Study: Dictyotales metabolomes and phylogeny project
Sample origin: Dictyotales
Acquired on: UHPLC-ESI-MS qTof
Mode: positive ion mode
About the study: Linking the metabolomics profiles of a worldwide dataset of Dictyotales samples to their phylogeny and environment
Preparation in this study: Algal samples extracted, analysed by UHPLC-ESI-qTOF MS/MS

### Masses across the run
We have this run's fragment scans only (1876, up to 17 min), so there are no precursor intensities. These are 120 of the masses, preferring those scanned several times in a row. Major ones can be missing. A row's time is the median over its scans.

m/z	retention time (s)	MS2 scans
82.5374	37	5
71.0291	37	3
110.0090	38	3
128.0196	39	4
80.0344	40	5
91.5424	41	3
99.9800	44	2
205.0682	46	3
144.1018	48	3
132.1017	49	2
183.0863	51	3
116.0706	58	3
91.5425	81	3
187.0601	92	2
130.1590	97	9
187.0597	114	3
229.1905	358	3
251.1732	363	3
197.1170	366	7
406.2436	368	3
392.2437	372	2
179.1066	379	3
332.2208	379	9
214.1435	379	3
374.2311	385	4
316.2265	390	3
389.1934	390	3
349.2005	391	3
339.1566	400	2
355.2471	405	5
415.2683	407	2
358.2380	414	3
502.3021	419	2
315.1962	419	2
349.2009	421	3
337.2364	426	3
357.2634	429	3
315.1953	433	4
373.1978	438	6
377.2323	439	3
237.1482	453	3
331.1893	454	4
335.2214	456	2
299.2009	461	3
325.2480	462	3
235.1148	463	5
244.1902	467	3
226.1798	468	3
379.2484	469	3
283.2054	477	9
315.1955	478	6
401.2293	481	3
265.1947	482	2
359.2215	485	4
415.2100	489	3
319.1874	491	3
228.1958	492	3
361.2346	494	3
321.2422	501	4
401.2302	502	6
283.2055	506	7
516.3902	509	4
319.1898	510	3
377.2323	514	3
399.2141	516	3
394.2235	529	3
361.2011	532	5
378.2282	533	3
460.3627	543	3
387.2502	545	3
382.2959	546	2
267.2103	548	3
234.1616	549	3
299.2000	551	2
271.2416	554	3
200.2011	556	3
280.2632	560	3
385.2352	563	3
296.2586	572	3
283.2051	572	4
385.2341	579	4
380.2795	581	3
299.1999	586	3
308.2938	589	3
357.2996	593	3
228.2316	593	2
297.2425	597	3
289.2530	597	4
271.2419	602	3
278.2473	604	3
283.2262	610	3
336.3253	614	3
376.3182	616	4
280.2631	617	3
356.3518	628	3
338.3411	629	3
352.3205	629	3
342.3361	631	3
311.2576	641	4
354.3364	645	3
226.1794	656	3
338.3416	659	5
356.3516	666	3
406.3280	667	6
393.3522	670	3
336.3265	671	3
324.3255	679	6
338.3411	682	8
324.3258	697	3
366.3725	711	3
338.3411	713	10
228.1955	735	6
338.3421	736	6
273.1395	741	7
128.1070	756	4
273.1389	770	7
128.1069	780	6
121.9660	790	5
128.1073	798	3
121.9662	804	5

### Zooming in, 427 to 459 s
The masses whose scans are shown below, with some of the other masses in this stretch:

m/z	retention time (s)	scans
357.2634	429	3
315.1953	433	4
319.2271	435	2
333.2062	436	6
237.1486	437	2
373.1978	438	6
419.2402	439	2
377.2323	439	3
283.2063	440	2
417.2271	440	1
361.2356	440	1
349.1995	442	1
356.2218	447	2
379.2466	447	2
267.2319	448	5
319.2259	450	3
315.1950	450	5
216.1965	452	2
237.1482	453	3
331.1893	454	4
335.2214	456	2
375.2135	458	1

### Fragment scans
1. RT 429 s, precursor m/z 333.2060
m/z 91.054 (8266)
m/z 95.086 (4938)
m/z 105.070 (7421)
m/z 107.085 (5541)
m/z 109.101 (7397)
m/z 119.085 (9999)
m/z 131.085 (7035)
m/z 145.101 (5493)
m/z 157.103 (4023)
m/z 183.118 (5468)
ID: Level 3: related to the [M+H]+ ion of 9-hydroxy-1,4a-dimethyl-7-propan-2-yl-2,3,4,9,10,10a-hexahydrophenanthrene-1-carboxylic acid, CC(C)c1ccc2c(c1)C(O)CC1C(C)(C(=O)O)CCCC21C, with +O (+15.9949 Da). That gives C20H28O4 ([M+H]+). Treat the relationship as a lead only.
Annotated peaks:
  145.101 C11H13+
  131.085 C10H11+
  119.085 C9H11+
  109.101 C8H13+
  107.085 C8H11+
  105.070 C8H9+
  95.086 C7H11+
  91.054 C7H7+

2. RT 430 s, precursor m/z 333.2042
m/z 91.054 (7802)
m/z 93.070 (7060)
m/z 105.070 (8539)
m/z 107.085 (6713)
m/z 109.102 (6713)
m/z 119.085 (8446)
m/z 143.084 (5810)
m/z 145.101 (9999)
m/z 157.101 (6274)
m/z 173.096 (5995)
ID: Ion C20H29O4+, likely [M+H]+ of C20H28O4; structure open. Confidence 0.84.
Annotated peaks:
  173.096 C12H13O+
  157.101 C12H13+
  145.101 C11H13+
  119.085 C9H11+
  109.102 C8H13+
  107.085 C8H11+
  105.070 C8H9+
  93.070 C7H9+
  91.054 C7H7+

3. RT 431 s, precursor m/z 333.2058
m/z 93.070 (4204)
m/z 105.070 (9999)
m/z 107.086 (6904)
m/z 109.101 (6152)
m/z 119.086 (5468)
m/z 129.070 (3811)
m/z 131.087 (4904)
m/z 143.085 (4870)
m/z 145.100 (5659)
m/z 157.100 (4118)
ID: Ion C20H29O4+, likely [M+H]+ of C20H28O4; structure open. Confidence 0.81.
Annotated peaks:
  145.100 C11H13+
  143.085 C11H11+
  129.070 C10H9+
  119.086 C9H11+
  109.101 C8H13+
  107.086 C8H11+
  105.070 C8H9+
  93.070 C7H9+

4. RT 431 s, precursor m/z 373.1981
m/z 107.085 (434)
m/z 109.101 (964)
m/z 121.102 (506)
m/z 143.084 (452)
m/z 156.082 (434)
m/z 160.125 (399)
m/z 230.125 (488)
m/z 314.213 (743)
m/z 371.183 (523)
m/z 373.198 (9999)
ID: Ion C20H30NaO5+, likely [M+Na]+ of C20H30O5; structure open.

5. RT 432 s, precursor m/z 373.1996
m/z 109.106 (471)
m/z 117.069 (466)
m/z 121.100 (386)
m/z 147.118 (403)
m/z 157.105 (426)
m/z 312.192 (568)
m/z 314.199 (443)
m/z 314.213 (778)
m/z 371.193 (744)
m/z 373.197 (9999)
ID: Ion formula C20H30NaO5+; adduct and structure open. This scan alone may not settle the call.

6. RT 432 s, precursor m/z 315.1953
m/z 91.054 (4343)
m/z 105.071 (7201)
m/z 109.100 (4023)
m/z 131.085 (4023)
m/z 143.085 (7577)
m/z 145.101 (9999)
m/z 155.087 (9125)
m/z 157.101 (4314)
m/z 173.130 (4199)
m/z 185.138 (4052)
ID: Ion formula C20H27O3+; adduct and structure open.

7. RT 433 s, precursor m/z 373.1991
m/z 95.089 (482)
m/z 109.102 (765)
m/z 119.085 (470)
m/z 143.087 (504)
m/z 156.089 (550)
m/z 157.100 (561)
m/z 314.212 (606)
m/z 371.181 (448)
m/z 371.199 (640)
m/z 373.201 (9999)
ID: Ion formula C20H30NaO5+; adduct and structure open. This scan alone may not settle the call.

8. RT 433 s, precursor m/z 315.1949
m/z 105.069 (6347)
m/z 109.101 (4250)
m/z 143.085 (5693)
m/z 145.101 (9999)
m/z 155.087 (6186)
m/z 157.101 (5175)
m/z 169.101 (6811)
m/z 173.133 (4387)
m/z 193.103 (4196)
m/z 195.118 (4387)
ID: Ion formula C20H27O3+; adduct and structure open. Confidence 1.00.
Annotated peaks:
  169.101 C13H13+
  157.101 C12H13+
  145.101 C11H13+
  143.085 C11H11+
  109.101 C8H13+
  105.069 C8H9+

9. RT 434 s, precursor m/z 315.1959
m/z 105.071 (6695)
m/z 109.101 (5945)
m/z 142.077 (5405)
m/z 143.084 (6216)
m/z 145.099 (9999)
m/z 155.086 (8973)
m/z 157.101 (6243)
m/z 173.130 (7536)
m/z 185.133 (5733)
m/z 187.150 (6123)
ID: Ion formula C20H27O3+; adduct and structure open.

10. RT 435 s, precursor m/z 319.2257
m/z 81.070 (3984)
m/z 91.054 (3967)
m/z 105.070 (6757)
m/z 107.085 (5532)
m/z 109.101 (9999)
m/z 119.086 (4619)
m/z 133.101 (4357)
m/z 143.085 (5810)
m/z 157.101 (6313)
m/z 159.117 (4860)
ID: Ion C20H31O3+, likely [M+H]+ of C20H30O3; structure open. Confidence 0.84.
Annotated peaks:
  159.117 C12H15+
  157.101 C12H13+
  143.085 C11H11+
  133.101 C10H13+
  119.086 C9H11+
  109.101 C8H13+
  107.085 C8H11+
  105.070 C8H9+
  91.054 C7H7+
  81.070 C6H9+

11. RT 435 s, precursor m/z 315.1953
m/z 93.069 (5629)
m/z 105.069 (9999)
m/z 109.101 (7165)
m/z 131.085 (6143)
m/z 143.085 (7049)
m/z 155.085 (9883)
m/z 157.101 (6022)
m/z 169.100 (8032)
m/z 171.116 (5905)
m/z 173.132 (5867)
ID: Ion formula C20H27O3+; adduct and structure open. Confidence 0.99.
Annotated peaks:
  173.132 C13H17+
  169.100 C13H13+
  157.101 C12H13+
  155.085 C12H11+
  143.085 C11H11+
  131.085 C10H11+
  109.101 C8H13+
  105.069 C8H9+
  93.069 C7H9+

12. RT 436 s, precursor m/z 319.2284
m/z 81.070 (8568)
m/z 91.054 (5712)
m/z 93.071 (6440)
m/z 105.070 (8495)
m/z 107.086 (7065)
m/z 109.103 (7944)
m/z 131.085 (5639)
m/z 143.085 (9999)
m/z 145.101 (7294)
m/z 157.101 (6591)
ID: By mass alone: 145.101 C11H13+, 143.085 C11H11+, 107.086 C8H11+, 105.070 C8H9+, 91.054 C7H7+, 81.070 C6H9+. Often a marker: 91.054 (benzyl or tropylium); isomers are possible. No confident formula. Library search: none.

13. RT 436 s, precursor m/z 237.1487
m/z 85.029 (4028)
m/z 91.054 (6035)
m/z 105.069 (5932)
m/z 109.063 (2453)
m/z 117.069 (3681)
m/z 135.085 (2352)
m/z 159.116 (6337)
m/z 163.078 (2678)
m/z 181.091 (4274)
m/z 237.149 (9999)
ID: Ion C14H21O3+, likely [M+H]+ of C14H20O3; structure open.

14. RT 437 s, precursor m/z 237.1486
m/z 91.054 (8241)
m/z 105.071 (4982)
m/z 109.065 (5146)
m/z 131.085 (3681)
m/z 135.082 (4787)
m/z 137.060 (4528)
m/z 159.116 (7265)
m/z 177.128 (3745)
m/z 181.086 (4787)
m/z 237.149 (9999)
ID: Ion formula C14H21O3+; adduct and structure open.

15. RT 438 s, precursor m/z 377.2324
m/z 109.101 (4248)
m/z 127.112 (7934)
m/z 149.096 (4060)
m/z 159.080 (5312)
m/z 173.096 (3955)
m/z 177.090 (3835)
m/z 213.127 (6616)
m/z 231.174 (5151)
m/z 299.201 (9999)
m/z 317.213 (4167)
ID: Ion C22H33O5+, likely [M+H]+ of C22H32O5; structure open. Confidence 0.82.
Annotated peaks:
  299.201 C20H27O2+
  231.174 C16H23O+
  213.127 C15H17O+
  173.096 C12H13O+
  159.080 C11H11O+
  149.096 C10H13O+
  127.112 C8H15O+
  109.101 C8H13+

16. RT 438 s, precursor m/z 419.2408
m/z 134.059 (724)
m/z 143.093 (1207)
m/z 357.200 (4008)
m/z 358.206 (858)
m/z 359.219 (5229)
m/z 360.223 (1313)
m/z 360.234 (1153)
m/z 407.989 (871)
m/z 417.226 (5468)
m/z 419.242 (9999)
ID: Ion formula C22H36NaO6+; adduct and structure open.

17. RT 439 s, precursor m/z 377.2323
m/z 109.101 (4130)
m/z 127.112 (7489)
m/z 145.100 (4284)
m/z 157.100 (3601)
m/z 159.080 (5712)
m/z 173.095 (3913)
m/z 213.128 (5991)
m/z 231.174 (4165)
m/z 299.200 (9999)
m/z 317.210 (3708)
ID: Ion C22H33O5+, likely [M+H]+ of C22H32O5; structure open. Confidence 0.81.
Annotated peaks:
  317.210 C20H29O3+
  299.200 C20H27O2+
  231.174 C16H23O+
  213.128 C15H17O+
  173.095 C12H13O+
  159.080 C11H11O+
  157.100 C12H13+
  145.100 C11H13+
  127.112 C8H15O+
  109.101 C8H13+

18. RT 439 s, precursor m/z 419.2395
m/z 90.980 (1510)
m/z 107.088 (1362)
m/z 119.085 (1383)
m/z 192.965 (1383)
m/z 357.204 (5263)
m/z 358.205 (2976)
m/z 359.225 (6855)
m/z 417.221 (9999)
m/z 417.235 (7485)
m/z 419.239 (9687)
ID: Best ion formula, uncertain: C22H36NaO6+.

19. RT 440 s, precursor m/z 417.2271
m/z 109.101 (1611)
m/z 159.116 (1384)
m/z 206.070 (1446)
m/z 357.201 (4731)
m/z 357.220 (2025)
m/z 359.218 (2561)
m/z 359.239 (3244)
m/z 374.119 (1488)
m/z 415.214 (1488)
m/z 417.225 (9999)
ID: Best ion formula, uncertain: C24H33O6+. Much of the strong signal is not assigned to this ion.

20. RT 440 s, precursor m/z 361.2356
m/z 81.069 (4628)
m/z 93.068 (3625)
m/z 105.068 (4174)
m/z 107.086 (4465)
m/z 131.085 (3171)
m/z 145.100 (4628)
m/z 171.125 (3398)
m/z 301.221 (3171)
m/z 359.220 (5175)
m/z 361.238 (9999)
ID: Best ion formula, uncertain: C22H33O4+.

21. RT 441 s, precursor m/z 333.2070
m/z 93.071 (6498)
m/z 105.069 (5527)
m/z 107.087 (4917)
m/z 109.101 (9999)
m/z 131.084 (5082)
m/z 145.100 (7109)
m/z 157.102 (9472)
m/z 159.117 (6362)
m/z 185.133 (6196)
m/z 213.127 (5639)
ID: Best ion formula, uncertain: C20H29O4+. Confidence 0.80.
Annotated peaks:
  213.127 C15H17O+
  185.133 C14H17+
  159.117 C12H15+
  157.102 C12H13+
  145.100 C11H13+
  109.101 C8H13+
  105.069 C8H9+

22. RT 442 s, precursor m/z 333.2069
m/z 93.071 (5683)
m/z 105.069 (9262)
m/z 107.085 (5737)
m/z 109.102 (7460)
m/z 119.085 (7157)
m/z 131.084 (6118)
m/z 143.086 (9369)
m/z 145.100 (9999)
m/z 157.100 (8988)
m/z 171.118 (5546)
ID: Best ion formula, uncertain: C20H29O4+. Confidence 0.86.
Annotated peaks:
  143.086 C11H11+
  119.085 C9H11+
  109.102 C8H13+
  107.085 C8H11+
  105.069 C8H9+
  93.071 C7H9+

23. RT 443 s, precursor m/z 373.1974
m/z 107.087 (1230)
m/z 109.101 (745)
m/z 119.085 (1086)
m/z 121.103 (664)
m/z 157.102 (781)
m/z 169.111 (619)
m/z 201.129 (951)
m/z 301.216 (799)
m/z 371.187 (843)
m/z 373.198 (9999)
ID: Ion formula C20H30NaO5+; adduct and structure open.

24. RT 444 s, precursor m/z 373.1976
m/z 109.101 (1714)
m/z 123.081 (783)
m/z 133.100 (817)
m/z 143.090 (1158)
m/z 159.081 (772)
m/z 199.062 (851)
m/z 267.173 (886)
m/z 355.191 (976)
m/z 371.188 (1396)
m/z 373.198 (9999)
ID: Tentatively Andrographolide, C=C1CCC2C(C)(CO)C(O)CCC2(C)C1CC=C1C(=O)OCC1O (C20H30O5, [M+Na]+).

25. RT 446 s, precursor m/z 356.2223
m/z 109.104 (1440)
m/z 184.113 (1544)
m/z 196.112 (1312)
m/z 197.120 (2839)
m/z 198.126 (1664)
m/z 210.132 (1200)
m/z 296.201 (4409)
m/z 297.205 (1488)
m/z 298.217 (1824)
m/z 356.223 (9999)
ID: Best ion formula, uncertain: C22H30NO3+. Confidence 0.85.
Annotated peaks:
  356.223 C22H30NO3+ (precursor)
  298.217 C20H28NO+
  296.201 C20H26NO+
  197.120 C14H15N+•
  196.112 C14H14N+
  184.113 C13H14N+

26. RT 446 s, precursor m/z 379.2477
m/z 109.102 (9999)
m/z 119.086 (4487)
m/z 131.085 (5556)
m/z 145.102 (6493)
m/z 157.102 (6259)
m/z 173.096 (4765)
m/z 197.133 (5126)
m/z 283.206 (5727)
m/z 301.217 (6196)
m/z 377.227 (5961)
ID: Ion C22H35O5+, likely [M+H]+ of C22H34O5; structure open. Confidence 0.74.
Annotated peaks:
  301.217 C20H29O2+
  283.206 C20H27O+
  197.133 C15H17+
  173.096 C12H13O+
  145.102 C11H13+
  131.085 C10H11+
  119.086 C9H11+
  109.102 C8H13+

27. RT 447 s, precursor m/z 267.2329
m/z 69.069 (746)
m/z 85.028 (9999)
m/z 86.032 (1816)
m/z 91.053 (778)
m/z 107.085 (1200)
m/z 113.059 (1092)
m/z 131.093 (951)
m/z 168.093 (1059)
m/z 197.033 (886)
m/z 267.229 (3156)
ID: Best ion formula, uncertain: C17H31O2+. This scan alone may not settle the call. Confidence 0.85.
Annotated peaks:
  267.229 C17H31O2+ (precursor)
  113.059 C6H9O2+
  107.085 C8H11+
  85.028 C4H5O2+
  69.069 C5H9+
Structure candidates for C17H30O2 [M+H]+, most likely first:
  Hydroprene, CCOC(=O)C=C(C)C=CCC(C)CCCC(C)C, p=0.33
  other, p=0.67

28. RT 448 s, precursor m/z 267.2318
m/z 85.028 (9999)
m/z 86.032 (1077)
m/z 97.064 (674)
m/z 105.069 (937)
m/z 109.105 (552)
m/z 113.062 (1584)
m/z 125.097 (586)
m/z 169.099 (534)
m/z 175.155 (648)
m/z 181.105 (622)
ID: Best ion formula, uncertain: C17H31O2+. Confidence 0.87.
Annotated peaks:
  125.097 C8H13O+
  97.064 C6H9O+
  85.028 C4H5O2+
Structure candidates for C17H30O2 [M+H]+, most likely first:
  Hydroprene, CCOC(=O)C=C(C)C=CCC(C)CCCC(C)C, p=0.46
  other, p=0.54

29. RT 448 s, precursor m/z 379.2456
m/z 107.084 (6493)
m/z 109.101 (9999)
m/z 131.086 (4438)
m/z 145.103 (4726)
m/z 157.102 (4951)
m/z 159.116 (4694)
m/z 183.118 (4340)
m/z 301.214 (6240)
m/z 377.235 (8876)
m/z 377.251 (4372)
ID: Best ion formula, uncertain: C22H35O5+.

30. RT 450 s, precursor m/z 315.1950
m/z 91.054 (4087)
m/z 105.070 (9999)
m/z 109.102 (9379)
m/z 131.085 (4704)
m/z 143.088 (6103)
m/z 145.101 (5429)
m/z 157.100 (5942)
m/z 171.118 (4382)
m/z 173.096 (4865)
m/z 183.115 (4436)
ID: Ion formula C20H27O3+; adduct and structure open. Confidence 1.00.
Annotated peaks:
  173.096 C12H13O+
  145.101 C11H13+
  131.085 C10H11+
  109.102 C8H13+
  105.070 C8H9+
  91.054 C7H7+

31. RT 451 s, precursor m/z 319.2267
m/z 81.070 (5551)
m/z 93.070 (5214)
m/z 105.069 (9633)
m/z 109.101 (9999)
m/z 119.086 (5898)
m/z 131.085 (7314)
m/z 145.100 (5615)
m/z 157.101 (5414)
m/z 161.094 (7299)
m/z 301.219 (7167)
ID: Ion formula C20H31O3+; adduct and structure open. Confidence 1.00.
Annotated peaks:
  157.101 C12H13+
  145.100 C11H13+
  131.085 C10H11+
  119.086 C9H11+
  109.101 C8H13+
  105.069 C8H9+
  93.070 C7H9+
  81.070 C6H9+

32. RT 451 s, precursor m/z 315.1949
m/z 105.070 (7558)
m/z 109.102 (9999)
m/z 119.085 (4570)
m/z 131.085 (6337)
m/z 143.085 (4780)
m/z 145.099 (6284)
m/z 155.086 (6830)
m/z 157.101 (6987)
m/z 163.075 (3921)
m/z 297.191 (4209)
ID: Ion formula C20H27O3+; adduct and structure open. Confidence 1.00.
Annotated peaks:
  163.075 C10H11O2+
  157.101 C12H13+
  155.086 C12H11+
  143.085 C11H11+
  131.085 C10H11+
  119.085 C9H11+
  109.102 C8H13+
  105.070 C8H9+

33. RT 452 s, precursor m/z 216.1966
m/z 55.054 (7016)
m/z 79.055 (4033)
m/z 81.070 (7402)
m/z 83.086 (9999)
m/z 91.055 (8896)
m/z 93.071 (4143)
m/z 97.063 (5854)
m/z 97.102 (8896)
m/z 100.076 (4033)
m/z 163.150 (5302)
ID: Best ion formula, uncertain: C12H26NO2+.

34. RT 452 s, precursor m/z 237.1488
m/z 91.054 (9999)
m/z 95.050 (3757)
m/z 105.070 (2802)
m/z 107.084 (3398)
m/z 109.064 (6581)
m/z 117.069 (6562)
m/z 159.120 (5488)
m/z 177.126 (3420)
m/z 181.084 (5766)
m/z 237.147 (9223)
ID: Ion formula C14H21O3+; adduct and structure open. This scan alone may not settle the call.

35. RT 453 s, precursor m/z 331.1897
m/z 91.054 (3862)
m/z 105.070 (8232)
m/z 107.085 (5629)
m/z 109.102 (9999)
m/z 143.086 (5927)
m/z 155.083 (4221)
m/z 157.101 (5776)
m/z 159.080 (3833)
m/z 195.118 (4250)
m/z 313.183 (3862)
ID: Ion C20H27O4+, likely [M+H]+ of C20H26O4; structure open. Confidence 0.71.
Annotated peaks:
  159.080 C11H11O+
  157.101 C12H13+
  143.086 C11H11+
  109.102 C8H13+
  107.085 C8H11+
  105.070 C8H9+
  91.054 C7H7+

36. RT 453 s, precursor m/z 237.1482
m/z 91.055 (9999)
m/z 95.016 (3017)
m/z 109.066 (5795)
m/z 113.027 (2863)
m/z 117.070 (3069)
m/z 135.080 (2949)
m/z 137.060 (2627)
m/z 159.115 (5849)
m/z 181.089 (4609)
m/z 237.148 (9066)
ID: Ion formula C14H21O3+; adduct and structure open. This scan alone may not settle the call.

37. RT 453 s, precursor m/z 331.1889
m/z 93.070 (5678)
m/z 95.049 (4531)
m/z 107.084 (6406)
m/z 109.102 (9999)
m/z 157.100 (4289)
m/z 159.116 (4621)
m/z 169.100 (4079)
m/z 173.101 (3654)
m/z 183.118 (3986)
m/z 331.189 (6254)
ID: Ion C20H27O4+, likely [M+H]+ of C20H26O4; structure open.

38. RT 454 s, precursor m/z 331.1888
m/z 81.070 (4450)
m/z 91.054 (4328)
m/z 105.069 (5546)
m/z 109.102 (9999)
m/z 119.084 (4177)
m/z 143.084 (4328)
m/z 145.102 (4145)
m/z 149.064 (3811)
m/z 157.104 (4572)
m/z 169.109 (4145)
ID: Best ion formula, uncertain: C20H27O4+.

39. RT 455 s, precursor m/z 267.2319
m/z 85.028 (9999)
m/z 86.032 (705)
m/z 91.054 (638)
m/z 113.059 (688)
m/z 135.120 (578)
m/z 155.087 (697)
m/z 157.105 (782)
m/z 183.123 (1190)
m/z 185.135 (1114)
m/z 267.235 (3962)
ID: Best ion formula, uncertain: C17H31O2+. Confidence 0.87. Class: Prenol lipids.
Annotated peaks:
  267.235 C17H31O2+ (precursor)
  113.059 C6H9O2+
  91.054 C7H7+
  85.028 C4H5O2+
Structure candidates for C17H30O2 [M+H]+, most likely first:
  Hydroprene, CCOC(=O)C=C(C)C=CCC(C)CCCC(C)C, p=0.46
  other, p=0.54

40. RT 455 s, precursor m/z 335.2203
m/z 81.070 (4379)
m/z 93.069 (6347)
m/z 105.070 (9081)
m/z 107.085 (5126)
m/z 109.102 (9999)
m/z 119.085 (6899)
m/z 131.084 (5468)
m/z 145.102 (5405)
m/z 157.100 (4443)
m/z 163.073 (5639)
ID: Ion C20H31O4+, likely [M+H]+ of C20H30O4; structure open. Confidence 0.92.
Annotated peaks:
  145.102 C11H13+
  119.085 C9H11+
  109.102 C8H13+
  107.085 C8H11+
  105.070 C8H9+
  93.069 C7H9+
  81.070 C6H9+

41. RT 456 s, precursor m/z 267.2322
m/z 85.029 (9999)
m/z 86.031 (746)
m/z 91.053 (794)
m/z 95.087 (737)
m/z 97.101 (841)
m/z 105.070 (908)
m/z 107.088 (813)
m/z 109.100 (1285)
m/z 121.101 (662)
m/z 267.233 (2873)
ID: Best ion formula, uncertain: C17H31O2+. Confidence 0.73.
Annotated peaks:
  267.233 C17H31O2+ (precursor)
  121.101 C9H13+
  105.070 C8H9+
  97.101 C7H13+
  85.029 C4H5O2+
Structure candidates for C17H30O2 [M+H]+, most likely first:
  Hydroprene, CCOC(=O)C=C(C)C=CCC(C)CCCC(C)C, p=0.46
  other, p=0.54

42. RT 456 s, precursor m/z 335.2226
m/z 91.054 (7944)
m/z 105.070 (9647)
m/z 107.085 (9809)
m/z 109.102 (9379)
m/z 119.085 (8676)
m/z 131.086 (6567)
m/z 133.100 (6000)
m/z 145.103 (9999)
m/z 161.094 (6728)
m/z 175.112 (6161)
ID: Ion C20H31O4+, likely [M+H]+ of C20H30O4; structure open. Confidence 0.84.
Annotated peaks:
  175.112 C12H15O+
  133.100 C10H13+
  131.086 C10H11+
  119.085 C9H11+
  109.102 C8H13+
  107.085 C8H11+
  105.070 C8H9+
  91.054 C7H7+

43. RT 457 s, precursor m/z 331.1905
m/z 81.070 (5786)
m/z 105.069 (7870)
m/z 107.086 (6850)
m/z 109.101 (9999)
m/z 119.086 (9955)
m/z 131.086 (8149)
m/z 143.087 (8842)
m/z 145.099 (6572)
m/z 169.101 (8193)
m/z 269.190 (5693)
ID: Ion C20H27O4+, likely [M+H]+ of C20H26O4; structure open. Confidence 0.80.
Annotated peaks:
  269.190 C19H25O+
  169.101 C13H13+
  131.086 C10H11+
  119.086 C9H11+
  109.101 C8H13+
  107.086 C8H11+
  105.069 C8H9+
  81.070 C6H9+

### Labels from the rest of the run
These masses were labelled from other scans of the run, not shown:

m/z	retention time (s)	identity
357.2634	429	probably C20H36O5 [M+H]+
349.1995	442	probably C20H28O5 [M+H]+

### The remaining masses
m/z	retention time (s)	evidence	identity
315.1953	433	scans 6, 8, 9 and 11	probably C20H27O3+
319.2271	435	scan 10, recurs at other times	probably C20H30O3 [M+H]+ (perhaps background, or a peak's tail)
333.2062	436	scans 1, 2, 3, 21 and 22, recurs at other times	probably C20H28O4 [M+H]+ (perhaps background, or a peak's tail)
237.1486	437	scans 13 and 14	probably C14H20O3 [M+H]+
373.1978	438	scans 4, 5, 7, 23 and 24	tentatively Andrographolide, C20H30O5 [M+Na]+
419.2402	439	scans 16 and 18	probably C22H36NaO6+
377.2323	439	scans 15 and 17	probably C22H32O5 [M+H]+
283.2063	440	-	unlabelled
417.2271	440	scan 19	tentatively C24H33O6+ (the spectrum may be mixed)
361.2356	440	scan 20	tentatively C22H33O4+
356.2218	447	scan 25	tentatively C22H30NO3+
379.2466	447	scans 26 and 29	probably C22H34O5 [M+H]+
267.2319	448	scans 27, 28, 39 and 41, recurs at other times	tentatively C17H31O2+ (perhaps background, or a peak's tail)
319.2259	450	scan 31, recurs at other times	C20H31O3+ (perhaps background, or a peak's tail)
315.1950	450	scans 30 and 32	C20H27O3+
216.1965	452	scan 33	tentatively C12H26NO2+
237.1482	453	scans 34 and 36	probably C14H21O3+
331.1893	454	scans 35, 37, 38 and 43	probably C20H26O4 [M+H]+
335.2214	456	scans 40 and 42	probably C20H30O4 [M+H]+
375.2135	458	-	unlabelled